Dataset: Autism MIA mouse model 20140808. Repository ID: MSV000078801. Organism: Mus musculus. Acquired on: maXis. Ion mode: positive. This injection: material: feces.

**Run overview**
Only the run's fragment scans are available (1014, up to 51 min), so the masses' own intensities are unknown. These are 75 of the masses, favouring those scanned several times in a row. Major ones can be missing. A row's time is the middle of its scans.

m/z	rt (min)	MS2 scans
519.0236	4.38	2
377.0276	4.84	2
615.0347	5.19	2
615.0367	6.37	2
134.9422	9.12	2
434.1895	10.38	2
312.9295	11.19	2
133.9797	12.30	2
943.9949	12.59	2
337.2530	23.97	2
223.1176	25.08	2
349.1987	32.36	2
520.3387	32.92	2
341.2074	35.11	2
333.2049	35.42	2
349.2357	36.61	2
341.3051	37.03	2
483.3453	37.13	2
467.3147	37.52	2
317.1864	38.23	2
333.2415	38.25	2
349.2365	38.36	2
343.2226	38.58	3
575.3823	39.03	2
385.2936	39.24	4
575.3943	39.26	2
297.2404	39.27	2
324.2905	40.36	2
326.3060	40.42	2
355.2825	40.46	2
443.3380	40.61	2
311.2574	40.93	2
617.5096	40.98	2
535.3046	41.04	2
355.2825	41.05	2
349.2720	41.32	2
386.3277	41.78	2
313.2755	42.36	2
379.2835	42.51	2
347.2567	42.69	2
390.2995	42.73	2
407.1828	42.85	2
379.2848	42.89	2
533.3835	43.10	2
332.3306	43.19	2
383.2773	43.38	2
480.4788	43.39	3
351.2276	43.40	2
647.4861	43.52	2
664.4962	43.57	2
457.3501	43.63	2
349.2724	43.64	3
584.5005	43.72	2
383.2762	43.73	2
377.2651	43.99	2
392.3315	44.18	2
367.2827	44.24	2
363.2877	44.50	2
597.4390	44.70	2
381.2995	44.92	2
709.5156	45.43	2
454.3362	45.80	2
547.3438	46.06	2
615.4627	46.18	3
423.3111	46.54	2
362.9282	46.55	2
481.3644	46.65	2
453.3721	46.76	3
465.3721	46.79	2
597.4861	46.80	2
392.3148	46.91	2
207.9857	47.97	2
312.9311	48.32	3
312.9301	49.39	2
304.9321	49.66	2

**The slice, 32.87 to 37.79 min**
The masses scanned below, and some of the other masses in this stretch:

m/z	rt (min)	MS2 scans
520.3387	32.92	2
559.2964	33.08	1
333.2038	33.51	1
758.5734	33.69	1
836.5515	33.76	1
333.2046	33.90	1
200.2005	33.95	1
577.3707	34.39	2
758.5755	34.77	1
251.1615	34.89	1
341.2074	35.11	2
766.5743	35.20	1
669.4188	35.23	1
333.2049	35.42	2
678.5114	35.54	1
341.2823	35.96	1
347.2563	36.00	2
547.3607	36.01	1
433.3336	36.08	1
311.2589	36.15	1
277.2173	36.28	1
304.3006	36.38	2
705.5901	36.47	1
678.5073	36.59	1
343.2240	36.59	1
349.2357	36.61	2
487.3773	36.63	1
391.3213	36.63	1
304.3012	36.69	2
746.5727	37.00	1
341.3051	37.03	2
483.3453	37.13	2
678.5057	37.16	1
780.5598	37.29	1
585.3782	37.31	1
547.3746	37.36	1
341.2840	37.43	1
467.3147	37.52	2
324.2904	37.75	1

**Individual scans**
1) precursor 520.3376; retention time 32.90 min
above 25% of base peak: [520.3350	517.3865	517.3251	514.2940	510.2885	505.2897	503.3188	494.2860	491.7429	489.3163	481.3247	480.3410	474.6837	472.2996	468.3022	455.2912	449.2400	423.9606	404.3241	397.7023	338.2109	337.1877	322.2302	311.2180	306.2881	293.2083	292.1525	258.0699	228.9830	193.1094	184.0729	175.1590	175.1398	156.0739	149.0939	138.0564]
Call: Ion formula probably C26H51NO7P+. A better scan would help confirm this.

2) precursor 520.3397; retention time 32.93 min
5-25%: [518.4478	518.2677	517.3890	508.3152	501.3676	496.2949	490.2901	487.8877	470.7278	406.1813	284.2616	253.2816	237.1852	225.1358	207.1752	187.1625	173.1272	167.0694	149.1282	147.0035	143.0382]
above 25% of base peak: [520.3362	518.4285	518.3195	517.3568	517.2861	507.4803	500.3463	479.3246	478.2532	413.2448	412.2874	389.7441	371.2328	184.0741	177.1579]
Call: Ion formula probably C26H51NO7P+. Much of the strong signal is not assigned to this ion.

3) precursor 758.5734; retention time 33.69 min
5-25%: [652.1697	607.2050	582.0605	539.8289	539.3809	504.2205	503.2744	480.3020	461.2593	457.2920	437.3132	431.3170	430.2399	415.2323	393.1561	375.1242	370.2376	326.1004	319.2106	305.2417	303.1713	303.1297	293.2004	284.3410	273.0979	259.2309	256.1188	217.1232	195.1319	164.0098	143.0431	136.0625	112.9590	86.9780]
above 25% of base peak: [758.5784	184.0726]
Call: Ion formula probably C42H81NO8P+.

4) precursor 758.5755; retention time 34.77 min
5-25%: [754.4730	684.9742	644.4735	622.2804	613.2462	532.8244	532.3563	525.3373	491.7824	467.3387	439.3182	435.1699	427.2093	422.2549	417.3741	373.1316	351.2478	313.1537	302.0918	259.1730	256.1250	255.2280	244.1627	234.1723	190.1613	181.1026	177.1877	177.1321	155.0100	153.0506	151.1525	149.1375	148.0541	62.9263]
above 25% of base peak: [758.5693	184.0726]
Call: Ion formula probably C42H81NO8P+.

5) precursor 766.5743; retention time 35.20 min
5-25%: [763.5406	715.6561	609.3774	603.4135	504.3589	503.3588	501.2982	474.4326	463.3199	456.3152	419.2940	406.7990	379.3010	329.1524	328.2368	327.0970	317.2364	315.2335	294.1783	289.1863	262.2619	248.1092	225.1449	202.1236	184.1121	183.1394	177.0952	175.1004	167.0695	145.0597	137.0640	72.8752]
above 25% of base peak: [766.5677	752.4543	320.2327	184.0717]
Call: Ion formula probably C44H81NO7P+. Confidence 0.74.
Assigned peaks:
167.0695 = C9H11O3+
183.1394 = C11H19O2+
184.0717 = C5H15NO4P+
184.1121 = C13H14N+
202.1236 = C13H16NO+
248.1092 = C17H14NO+
315.2335 = C21H31O2+
320.2327 = C16H35NO3P+
327.0970 = C15H20O6P+
379.3010 = C27H39O+
463.3199 = C24H48O6P+
474.4326 = C31H56NO2+
501.2982 = C26H46O7P+
504.3589 = C30H51NO3P+
766.5677 = C44H81NO7P+ precursor

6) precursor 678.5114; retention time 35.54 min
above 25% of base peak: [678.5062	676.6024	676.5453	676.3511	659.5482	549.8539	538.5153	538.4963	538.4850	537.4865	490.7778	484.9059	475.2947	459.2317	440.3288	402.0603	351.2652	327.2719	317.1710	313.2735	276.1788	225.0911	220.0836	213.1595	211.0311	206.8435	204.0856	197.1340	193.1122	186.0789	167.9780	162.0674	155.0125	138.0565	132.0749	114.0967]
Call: A weak lead: PE 31:0, C36H72NO8P, [M+H]+. Confidence 0.57.
Assigned peaks:
138.0565 = C7H8NO2+
197.1340 = C15H17+
204.0856 = C8H14NO5+
225.0911 = C15H13O2+
276.1788 = C13H26NO5+
313.2735 = C19H37O3+
317.1710 = C12H30O7P+
537.4865 = C34H65O4+
538.4850 = C33H64NO4+
678.5062 = C36H73NO8P+ precursor

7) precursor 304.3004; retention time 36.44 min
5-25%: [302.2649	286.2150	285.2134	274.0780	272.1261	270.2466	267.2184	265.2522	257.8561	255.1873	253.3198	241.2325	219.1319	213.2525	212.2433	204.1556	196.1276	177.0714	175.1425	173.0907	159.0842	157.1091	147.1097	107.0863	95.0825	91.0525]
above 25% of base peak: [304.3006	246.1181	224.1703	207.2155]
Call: Ion formula probably C21H38N+. Much of the strong signal is not assigned to this ion.

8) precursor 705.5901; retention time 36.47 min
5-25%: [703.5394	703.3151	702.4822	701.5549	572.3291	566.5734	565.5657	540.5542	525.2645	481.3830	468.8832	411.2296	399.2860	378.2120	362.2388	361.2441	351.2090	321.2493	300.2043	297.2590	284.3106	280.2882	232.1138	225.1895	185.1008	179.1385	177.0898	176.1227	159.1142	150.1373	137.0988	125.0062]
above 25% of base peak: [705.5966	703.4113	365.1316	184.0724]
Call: Likely formula C39H81N2O6P ([M+H]+, ion C39H82N2O6P+).

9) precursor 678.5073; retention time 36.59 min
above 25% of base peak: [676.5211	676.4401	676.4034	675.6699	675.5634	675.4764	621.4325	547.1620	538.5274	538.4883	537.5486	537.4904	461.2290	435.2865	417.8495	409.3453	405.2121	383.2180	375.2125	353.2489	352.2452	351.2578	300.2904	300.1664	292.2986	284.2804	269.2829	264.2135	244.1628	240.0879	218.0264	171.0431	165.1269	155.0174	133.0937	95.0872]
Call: Ion formula probably C36H73NO8P+. Confidence 0.81. Likely class: Glycerophospholipids.
Assigned peaks:
165.1269 = C11H17O+
240.0879 = C11H14NO5+
269.2829 = C18H37O+
292.2986 = C20H38N+
300.2904 = C18H38NO2+
353.2489 = C24H33O2+
375.2125 = C15H36O8P+
383.2180 = C17H36O7P+
409.3453 = C22H50O4P+
435.2865 = C22H44O6P+
537.4904 = C34H65O4+

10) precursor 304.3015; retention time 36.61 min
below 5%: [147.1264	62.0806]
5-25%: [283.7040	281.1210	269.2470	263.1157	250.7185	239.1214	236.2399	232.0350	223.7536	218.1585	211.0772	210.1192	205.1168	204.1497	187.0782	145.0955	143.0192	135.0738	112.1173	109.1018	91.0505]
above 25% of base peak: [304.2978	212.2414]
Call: Ion formula probably C21H38N+. Much of the strong signal is not assigned to this ion.

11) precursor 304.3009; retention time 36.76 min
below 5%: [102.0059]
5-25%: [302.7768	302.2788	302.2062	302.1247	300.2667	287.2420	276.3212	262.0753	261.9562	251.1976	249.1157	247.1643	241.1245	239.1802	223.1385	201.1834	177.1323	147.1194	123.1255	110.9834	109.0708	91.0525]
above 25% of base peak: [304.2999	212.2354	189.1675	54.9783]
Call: Ion formula probably C21H38N+. A better scan would help confirm this. Much of the strong signal is not assigned to this ion.

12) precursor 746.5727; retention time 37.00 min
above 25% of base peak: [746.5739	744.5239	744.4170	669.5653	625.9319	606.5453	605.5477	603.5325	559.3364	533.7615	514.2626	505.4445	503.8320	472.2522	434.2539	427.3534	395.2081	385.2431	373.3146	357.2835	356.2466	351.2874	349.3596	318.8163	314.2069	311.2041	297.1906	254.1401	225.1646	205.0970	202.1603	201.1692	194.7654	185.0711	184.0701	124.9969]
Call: Ion formula probably C41H81NO8P+.

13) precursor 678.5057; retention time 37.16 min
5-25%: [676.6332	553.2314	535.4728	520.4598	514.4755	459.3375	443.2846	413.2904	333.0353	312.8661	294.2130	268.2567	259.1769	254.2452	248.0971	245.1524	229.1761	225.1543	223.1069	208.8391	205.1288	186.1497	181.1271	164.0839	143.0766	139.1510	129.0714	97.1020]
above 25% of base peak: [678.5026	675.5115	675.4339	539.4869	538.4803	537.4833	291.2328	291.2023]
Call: Ion formula probably C36H73NO8P+.

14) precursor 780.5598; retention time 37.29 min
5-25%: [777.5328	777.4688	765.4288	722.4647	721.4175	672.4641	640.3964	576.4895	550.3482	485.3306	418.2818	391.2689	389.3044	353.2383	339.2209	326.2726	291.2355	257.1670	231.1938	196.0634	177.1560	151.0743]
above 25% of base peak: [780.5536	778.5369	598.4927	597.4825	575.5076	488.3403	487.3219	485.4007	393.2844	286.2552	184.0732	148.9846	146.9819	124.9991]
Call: A weak lead: PC 36:5, C44H78NO8P, [M+H]+. Confidence 0.57.
Assigned peaks:
124.9991 = C2H6O4P+
151.0743 = C9H11O2+
184.0732 = C5H15NO4P+
231.1938 = C13H27O3+
286.2552 = C20H32N+
389.3044 = C25H41O3+
485.3306 = C30H45O5+
485.4007 = C32H53O3+
488.3403 = C29H46NO5+
550.3482 = C27H53NO8P+
575.5076 = C37H67O4+
640.3964 = C34H59NO8P+
672.4641 = C36H67NO8P+
780.5536 = C44H79NO8P+ precursor

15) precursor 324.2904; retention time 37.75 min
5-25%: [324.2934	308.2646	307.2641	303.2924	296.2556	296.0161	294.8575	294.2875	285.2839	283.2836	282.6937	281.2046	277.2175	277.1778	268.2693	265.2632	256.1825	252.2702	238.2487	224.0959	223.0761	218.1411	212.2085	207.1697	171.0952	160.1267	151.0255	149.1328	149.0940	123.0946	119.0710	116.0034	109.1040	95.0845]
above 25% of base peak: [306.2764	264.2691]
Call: The ion is C20H38NO2+. Much of the strong signal is not assigned to this ion.

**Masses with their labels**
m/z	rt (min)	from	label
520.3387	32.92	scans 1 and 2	tentatively C26H51NO7P+
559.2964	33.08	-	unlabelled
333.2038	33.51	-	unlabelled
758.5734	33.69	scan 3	tentatively C42H81NO8P+
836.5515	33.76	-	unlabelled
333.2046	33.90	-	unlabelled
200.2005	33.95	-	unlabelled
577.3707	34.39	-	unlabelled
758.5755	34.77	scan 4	tentatively C42H81NO8P+
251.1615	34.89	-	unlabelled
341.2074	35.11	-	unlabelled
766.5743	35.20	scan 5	tentatively C44H81NO7P+
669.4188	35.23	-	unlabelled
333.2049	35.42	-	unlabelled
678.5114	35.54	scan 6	tentatively PE 31:0, C36H72NO8P [M+H]+
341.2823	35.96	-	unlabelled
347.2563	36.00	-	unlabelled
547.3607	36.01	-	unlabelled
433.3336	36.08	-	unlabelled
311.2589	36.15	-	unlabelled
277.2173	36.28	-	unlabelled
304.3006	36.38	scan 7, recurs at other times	tentatively C21H38N+ (the spectrum may be mixed) (perhaps background, or a peak's tail)
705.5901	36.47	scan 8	probably C39H81N2O6P [M+H]+
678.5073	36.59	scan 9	tentatively C36H73NO8P+
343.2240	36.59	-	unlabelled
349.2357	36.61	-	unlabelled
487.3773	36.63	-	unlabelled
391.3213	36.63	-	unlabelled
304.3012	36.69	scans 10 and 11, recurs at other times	tentatively C21H38N+ (the spectrum may be mixed) (perhaps background, or a peak's tail)
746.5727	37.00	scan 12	tentatively C41H81NO8P+
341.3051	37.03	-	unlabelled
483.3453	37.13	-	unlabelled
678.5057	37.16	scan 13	tentatively C36H73NO8P+
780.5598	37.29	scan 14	tentatively PC 36:5, C44H78NO8P [M+H]+
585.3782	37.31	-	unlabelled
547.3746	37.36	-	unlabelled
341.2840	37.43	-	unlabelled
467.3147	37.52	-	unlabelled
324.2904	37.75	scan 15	probably C20H38NO2+ (the spectrum may be mixed)